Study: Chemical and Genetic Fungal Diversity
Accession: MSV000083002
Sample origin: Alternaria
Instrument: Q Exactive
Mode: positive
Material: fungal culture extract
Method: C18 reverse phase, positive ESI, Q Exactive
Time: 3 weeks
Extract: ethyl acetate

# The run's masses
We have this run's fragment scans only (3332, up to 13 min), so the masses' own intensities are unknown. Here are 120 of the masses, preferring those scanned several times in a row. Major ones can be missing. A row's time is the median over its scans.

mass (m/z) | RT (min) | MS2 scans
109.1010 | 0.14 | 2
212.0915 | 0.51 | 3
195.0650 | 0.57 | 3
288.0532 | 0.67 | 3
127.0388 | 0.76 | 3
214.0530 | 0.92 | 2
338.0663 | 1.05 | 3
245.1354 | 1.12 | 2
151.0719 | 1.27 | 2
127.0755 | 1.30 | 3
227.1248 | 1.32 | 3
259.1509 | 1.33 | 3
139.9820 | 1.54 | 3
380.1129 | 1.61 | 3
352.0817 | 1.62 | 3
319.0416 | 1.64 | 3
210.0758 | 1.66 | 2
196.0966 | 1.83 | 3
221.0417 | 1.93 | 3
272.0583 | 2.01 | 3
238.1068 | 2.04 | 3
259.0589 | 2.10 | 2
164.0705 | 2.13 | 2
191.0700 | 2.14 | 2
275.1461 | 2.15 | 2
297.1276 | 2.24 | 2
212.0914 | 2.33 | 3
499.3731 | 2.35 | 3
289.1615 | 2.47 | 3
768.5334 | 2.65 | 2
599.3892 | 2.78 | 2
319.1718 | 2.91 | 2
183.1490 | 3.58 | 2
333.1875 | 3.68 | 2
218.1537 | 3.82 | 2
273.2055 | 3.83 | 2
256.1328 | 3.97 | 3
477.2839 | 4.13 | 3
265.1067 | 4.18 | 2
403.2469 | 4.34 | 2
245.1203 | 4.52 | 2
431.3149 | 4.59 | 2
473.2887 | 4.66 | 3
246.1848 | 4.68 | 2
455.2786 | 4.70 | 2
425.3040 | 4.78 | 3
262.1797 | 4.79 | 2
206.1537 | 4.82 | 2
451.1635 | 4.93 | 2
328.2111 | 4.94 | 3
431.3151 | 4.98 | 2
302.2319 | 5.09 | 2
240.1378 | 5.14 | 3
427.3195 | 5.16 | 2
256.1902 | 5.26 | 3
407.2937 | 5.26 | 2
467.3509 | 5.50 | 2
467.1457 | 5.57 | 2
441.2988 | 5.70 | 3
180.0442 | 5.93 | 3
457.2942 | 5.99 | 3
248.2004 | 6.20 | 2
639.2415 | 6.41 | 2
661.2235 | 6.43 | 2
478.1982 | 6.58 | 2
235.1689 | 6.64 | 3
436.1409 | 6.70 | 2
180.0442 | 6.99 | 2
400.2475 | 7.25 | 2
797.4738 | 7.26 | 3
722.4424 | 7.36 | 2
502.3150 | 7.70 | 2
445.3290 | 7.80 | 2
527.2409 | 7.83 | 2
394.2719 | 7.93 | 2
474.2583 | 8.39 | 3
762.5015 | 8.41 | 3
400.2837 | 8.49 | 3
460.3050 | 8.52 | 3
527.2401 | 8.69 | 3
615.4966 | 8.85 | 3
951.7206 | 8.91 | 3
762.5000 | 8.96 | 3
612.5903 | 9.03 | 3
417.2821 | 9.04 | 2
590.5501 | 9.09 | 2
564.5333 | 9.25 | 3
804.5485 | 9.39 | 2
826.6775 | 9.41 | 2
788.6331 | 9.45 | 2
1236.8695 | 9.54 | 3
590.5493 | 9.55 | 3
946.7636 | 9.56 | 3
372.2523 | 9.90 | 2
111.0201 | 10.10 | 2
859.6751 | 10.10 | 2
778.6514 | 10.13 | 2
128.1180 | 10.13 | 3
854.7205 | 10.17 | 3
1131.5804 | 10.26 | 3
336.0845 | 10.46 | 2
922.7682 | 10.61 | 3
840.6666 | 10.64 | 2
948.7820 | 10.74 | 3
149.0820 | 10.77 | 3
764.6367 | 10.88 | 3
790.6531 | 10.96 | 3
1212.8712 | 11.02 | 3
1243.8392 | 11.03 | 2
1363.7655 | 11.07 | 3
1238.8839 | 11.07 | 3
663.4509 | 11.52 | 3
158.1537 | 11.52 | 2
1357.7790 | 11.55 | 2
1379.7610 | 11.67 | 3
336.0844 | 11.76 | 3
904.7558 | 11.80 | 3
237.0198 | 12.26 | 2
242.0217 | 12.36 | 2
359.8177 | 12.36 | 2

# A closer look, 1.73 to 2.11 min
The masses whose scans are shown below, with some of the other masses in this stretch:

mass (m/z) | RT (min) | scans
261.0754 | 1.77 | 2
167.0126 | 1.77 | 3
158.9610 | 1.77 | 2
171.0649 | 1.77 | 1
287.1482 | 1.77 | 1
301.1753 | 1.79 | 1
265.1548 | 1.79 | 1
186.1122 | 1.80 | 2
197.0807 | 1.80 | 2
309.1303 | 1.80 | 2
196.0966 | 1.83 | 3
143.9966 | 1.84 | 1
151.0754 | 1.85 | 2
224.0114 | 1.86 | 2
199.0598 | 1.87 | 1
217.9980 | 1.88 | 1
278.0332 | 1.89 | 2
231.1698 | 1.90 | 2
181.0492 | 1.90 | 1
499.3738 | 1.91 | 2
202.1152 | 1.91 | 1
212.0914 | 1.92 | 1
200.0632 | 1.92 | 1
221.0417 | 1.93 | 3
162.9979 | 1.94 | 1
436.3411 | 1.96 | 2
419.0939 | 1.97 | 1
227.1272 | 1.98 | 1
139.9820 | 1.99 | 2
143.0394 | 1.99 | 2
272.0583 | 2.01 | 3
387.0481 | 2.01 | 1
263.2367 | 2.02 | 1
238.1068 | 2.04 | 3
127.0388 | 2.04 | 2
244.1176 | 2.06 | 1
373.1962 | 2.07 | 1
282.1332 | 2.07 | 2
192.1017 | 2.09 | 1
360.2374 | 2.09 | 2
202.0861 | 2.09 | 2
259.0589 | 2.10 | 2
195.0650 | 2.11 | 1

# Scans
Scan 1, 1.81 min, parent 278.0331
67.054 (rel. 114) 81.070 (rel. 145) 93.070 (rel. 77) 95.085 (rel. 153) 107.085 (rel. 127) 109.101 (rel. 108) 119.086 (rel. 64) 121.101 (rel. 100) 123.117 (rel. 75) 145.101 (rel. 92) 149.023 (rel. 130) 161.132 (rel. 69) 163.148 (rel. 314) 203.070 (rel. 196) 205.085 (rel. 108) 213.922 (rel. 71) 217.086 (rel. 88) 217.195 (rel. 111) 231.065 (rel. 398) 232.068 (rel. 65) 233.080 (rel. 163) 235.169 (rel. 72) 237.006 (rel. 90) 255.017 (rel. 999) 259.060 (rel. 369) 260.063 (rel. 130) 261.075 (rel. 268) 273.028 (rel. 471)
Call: Fragments with one fitting formula: 95.085 C7H11+, 93.070 C7H9+, 81.070 C6H9+, 67.054 C5H7+. No confident formula. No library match.

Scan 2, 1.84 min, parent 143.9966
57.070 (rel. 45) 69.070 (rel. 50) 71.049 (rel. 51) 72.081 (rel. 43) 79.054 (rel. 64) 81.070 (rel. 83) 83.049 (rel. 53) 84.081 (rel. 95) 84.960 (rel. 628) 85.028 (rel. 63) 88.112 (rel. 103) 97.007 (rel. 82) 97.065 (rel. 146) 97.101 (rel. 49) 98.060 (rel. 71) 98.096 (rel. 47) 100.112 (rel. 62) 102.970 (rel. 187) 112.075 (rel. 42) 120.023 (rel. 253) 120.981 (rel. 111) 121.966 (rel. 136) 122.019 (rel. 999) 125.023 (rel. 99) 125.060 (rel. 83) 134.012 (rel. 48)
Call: No confident formula. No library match.

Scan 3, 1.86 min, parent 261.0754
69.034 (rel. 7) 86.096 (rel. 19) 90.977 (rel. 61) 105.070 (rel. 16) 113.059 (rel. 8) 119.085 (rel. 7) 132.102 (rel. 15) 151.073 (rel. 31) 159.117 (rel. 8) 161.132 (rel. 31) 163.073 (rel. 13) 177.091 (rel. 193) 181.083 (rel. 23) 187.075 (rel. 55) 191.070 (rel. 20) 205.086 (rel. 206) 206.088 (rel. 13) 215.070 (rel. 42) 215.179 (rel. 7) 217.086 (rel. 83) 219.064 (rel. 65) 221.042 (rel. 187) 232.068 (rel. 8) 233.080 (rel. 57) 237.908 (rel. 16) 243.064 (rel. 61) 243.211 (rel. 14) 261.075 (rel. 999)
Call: The ion is C14H13O5+. This scan alone may not settle the call.
Assigned peaks: 261.075: C14H13O5+ precursor; 243.064: C14H11O4+; 233.080: C13H13O4+; 219.064: C12H11O4+; 217.086: C13H13O3+; 215.070: C13H11O3+; 205.086: C12H13O3+; 191.070: C11H11O3+; 187.075: C12H11O2+; 177.091: C11H13O2+; 105.070: C8H9+

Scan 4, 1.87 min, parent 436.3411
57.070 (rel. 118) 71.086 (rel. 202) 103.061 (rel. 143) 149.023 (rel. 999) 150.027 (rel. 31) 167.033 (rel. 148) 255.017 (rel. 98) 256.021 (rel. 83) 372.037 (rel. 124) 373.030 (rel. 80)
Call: Tentatively Diisononyl phthalate, CC(C)CCCCCCOC(=O)c1ccccc1C(=O)OCCCCCCC(C)C or a related isomer (C26H42O4, [M+NH4]+). Class: Benzene and substituted derivatives. This scan alone may not settle the call.
Ranked candidates for C26H42O4 [M+NH4]+: 41% Diisononyl phthalate, CC(C)CCCCCCOC(=O)c1ccccc1C(=O)OCCCCCCC(C)C; 5% bis(3,5,5-trimethylhexyl) benzene-1,3-dicarboxylate, CC(CCOC(=O)c1cccc(C(=O)OCCC(C)CC(C)(C)C)c1)CC(C)(C)C; 4% bis(7-methyloctyl) benzene-1,4-dicarboxylate, CC(C)CCCCCCOC(=O)c1ccc(C(=O)OCCCCCCC(C)C)cc1; 4% bis(2-ethylheptyl) benzene-1,4-dicarboxylate, CCCCCC(CC)COC(=O)c1ccc(C(=O)OCC(CC)CCCCC)cc1; 4% Dinonyl phthalate, CCCCCCCCCOC(=O)c1ccccc1C(=O)OCCCCCCCCC; 42% something else
Assigned peaks: 167.033: C8H7O4+; 149.023: C8H5O3+; 71.086: C5H11+; 57.070: C4H9+

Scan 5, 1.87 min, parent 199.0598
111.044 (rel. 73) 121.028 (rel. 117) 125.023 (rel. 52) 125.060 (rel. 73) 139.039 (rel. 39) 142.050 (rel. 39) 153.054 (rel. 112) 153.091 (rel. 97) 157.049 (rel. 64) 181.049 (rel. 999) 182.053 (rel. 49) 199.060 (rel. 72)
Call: Likely formula C9H10O5 ([M+H]+, ion C9H11O5+).
Assigned peaks: 199.060: C9H11O5+ precursor; 181.049: C9H9O4+; 157.049: C7H9O4+; 153.054: C8H9O3+; 125.060: C7H9O2+; 125.023: C6H5O3+; 121.028: C7H5O2+; 111.044: C6H7O2+

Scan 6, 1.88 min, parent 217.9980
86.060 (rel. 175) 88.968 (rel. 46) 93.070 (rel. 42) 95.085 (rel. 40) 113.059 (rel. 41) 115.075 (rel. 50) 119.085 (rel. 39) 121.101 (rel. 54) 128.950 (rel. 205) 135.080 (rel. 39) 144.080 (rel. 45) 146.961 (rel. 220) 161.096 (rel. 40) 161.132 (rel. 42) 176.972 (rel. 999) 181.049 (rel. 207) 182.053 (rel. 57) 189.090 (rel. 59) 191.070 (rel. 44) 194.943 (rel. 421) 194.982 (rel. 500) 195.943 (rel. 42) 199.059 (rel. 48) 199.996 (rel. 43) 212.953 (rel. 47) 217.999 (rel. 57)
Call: Likely iron adduct ion: FeC5H10N2O4+.

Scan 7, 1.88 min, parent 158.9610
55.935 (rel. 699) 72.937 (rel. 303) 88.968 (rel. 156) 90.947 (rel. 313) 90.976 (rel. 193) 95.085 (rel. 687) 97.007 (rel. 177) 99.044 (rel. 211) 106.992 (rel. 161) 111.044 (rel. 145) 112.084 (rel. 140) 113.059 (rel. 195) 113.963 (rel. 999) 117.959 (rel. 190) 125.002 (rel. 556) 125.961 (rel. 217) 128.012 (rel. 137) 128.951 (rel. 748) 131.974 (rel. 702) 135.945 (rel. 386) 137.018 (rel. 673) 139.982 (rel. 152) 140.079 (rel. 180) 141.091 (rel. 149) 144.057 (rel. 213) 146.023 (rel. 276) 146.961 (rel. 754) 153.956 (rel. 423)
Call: Reads as inorganic or metal-containing ion.

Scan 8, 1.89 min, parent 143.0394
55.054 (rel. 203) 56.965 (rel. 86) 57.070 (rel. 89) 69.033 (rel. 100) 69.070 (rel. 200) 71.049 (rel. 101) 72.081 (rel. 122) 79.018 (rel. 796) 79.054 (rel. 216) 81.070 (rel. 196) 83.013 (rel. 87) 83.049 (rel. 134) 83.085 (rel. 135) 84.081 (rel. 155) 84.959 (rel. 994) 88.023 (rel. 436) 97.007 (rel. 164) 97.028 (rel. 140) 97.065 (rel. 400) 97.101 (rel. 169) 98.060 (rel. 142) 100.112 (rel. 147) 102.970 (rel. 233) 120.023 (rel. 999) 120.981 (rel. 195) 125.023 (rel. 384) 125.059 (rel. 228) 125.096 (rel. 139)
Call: Fragments with one fitting formula: 98.060 C5H8NO+, 97.065 C6H9O+, 83.049 C5H7O+, 81.070 C6H9+, 79.054 C6H7+, 71.049 C4H7O+, 69.070 C5H9+, 69.033 C4H5O+. No confident formula. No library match.

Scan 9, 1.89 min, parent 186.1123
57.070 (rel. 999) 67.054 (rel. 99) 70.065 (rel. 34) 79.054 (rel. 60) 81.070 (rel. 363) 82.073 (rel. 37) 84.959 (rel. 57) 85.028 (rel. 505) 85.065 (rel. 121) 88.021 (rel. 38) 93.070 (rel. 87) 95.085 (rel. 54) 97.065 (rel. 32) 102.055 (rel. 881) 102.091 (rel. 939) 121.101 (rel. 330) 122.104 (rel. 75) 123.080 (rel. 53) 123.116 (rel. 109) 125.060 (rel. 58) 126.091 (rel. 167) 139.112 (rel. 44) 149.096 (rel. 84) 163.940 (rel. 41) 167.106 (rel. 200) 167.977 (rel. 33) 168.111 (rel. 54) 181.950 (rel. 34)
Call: Likely formula C9H15NO3 ([M+H]+, ion C9H16NO3+).
Ranked candidates for C9H15NO3 [M+H]+: 7% CC(=O)CC(=O)NC(=O)CC(C)C (in silico); 6% 2-methyl-N-(3-oxobutanoyl)butanamide, CCC(C)C(=O)NC(=O)CC(C)=O; 4% N-(3-oxobutanoyl)pentanamide, CCCCC(=O)NC(=O)CC(C)=O; 83% something else
Assigned peaks: 126.091: C7H12NO+; 125.060: C7H9O2+; 123.080: C8H11O+; 102.091: C5H12NO+; 102.055: C4H8NO2+; 95.085: C7H11+; 93.070: C7H9+; 85.065: C5H9O+; 85.028: C4H5O2+; 81.070: C6H9+; 79.054: C6H7+; 67.054: C5H7+; 57.070: C4H9+

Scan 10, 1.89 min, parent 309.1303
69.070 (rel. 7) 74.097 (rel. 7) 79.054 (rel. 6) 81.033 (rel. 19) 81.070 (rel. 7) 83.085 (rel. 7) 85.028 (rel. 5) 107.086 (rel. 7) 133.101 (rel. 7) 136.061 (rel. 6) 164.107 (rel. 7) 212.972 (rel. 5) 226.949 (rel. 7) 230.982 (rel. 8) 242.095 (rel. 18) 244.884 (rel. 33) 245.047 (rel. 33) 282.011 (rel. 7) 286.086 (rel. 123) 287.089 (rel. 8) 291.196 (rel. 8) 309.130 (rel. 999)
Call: The ion is C14H22NaO6+. This scan alone may not settle the call.

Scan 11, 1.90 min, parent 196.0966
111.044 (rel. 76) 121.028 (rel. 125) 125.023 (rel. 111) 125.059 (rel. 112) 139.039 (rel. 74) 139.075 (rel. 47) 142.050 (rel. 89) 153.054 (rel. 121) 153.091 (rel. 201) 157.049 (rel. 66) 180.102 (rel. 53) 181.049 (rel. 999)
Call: Tentative composition C10H14NO3+. Some main peaks are unassigned, so the spectrum may be mixed.

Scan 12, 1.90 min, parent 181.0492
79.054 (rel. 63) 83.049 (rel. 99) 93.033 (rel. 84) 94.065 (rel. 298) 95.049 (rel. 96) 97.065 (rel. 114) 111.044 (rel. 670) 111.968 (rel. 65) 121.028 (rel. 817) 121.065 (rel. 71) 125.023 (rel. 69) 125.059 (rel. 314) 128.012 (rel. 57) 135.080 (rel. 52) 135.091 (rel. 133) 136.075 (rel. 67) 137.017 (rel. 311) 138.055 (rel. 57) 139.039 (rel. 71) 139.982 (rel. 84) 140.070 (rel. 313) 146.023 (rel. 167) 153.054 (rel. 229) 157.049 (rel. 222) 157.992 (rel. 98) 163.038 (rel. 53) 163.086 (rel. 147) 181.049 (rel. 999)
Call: Elutes with scan 5, and together they fit one molecule, C9H10O5, as [M+H]+ there and [M+H-H2O]+ here. The ion is then C9H9O4+.
Assigned peaks: 181.049: C9H9O4+ precursor; 163.038: C9H7O3+; 153.054: C8H9O3+; 139.039: C7H7O3+; 125.059: C7H9O2+; 125.023: C6H5O3+; 121.028: C7H5O2+; 111.044: C6H7O2+; 97.065: C6H9O+; 95.049: C6H7O+; 93.033: C6H5O+; 83.049: C5H7O+; 79.054: C6H7+

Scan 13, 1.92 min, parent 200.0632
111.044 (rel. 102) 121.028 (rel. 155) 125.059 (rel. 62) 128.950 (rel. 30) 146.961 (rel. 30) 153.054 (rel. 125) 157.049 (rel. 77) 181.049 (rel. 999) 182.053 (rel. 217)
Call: Likely formula C9H10O5 ([M+H]+, ion C9H11O5+). What was isolated is the M+1 isotope of that ion.

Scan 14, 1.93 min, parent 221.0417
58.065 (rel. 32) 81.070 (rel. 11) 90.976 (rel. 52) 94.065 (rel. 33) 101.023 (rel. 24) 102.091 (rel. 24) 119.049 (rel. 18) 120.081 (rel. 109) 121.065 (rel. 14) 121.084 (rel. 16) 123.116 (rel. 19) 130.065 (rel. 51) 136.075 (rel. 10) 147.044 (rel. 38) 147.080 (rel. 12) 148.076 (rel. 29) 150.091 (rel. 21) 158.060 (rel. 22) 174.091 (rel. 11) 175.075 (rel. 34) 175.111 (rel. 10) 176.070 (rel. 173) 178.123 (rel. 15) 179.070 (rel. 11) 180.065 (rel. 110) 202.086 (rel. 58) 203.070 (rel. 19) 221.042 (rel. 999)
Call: Elutes with scan 5, and the two masses fit one molecule, C9H10O5, as [M+H]+ there and [M+Na]+ here. Going by this scan only: Fragments with one fitting formula: 121.065 C8H9O+, 101.023 C4H5O3+, 81.070 C6H9+, 58.065 C3H8N+. No confident formula. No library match.

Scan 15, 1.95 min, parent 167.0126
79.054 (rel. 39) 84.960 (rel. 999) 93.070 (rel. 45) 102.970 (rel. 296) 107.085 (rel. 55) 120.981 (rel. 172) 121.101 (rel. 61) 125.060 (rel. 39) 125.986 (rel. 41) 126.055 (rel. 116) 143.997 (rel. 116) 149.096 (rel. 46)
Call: Reads as inorganic or metal-containing ion.

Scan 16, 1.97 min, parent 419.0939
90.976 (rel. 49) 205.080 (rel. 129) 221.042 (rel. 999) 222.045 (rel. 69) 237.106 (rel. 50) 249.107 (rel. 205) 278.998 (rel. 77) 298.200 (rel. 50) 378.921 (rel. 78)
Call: Tentative composition C18H20NaO10+. This ion alone may not settle the call.
Assigned peaks: 221.042: C9H10NaO5+

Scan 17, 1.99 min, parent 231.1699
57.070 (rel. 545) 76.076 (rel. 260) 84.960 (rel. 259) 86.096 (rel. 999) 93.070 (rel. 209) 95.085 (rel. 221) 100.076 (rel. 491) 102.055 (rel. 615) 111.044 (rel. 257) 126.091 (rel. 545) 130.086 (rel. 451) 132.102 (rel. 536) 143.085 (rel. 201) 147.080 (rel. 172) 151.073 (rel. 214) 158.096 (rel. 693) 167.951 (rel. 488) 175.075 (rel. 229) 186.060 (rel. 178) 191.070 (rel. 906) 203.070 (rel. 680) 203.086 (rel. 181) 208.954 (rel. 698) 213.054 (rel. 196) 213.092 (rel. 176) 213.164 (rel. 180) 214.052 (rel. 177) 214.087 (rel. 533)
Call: Likely formula C11H22N2O3 ([M+H]+, ion C11H23N2O3+).

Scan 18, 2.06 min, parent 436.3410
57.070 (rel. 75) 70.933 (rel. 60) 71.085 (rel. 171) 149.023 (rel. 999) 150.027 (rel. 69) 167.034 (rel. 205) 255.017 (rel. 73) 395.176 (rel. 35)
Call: Likely formula C26H42O4 ([M+NH4]+, ion C26H46NO4+). Class: Benzene and substituted derivatives.
Ranked candidates for C26H42O4 [M+NH4]+: 11% Dinonyl phthalate, CCCCCCCCCOC(=O)c1ccccc1C(=O)OCCCCCCCCC; 5% Octyl decyl phthalate, CCCCCCCCCCOC(=O)c1ccccc1C(=O)OCCCCCCCC; 4% 1-O-heptyl 2-O-undecyl benzene-1,2-dicarboxylate, CCCCCCCCCCCOC(=O)c1ccccc1C(=O)OCCCCCCC; 3% bis(2-ethylheptyl) benzene-1,2-dicarboxylate, CCCCCC(CC)COC(=O)c1ccccc1C(=O)OCC(CC)CCCCC; 77% something else
Assigned peaks: 167.034: C8H7O4+; 149.023: C8H5O3+; 71.085: C5H11+; 57.070: C4H9+

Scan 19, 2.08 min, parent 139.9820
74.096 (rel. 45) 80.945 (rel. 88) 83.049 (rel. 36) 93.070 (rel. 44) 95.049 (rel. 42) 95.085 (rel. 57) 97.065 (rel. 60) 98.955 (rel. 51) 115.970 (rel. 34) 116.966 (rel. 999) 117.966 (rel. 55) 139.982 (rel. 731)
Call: No confident formula. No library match.

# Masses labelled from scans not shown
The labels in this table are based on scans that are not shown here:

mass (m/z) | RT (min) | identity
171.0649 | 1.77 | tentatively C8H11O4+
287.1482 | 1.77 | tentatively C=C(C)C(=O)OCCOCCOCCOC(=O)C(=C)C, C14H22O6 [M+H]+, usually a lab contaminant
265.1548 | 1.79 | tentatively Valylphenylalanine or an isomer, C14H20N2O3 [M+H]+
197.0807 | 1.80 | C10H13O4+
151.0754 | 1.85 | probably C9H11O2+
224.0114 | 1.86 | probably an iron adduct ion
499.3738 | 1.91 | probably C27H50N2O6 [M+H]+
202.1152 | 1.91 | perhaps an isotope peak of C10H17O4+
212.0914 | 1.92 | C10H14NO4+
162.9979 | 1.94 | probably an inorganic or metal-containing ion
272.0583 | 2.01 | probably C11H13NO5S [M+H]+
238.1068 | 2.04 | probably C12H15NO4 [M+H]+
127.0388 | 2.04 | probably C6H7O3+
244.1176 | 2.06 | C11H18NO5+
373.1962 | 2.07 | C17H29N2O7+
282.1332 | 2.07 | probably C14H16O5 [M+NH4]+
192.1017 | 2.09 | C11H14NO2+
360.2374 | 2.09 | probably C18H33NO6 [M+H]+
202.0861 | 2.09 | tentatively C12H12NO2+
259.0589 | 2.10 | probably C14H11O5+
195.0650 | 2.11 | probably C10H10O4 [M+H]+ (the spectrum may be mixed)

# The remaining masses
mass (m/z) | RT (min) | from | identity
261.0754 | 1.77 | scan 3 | probably C14H13O5+
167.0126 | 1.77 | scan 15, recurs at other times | probably an inorganic or metal-containing ion (perhaps background, or a peak's tail)
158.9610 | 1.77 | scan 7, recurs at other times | probably an inorganic or metal-containing ion (perhaps background, or a peak's tail)
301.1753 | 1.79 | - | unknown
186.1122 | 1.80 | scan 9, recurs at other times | probably C9H15NO3 [M+H]+ (perhaps background, or a peak's tail)
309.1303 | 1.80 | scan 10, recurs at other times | probably C14H22NaO6+ (perhaps background, or a peak's tail)
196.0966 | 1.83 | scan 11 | tentatively C10H14NO3+ (the spectrum may be mixed)
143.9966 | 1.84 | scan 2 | unknown
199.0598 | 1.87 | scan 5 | probably C9H10O5 [M+H]+
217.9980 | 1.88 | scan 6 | probably an iron adduct ion
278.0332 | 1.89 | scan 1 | unknown
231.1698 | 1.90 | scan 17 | probably C11H22N2O3 [M+H]+
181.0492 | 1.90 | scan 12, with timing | probably [M+H-H2O]+ of the molecule that gives 199.0598 (C9H10O5)
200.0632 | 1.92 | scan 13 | perhaps an isotope peak of C9H11O5+
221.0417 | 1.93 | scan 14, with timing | probably [M+Na]+ of the molecule that gives 199.0598 (C9H10O5)
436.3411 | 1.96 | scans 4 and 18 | tentatively Diisononyl phthalate or an isomer, C26H42O4 [M+NH4]+, usually a lab contaminant
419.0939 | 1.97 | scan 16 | tentatively C18H20NaO10+
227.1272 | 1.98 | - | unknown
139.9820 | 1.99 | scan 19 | unknown
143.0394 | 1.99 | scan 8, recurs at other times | unknown (perhaps background, or a peak's tail)
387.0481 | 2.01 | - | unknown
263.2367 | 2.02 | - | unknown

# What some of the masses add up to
- At 1.87 min, 3 masses probably come from one molecule, C9H10O5: 199.0598 [M+H]+, 221.0417 [M+Na]+ and 181.0492 [M+H-H2O]+.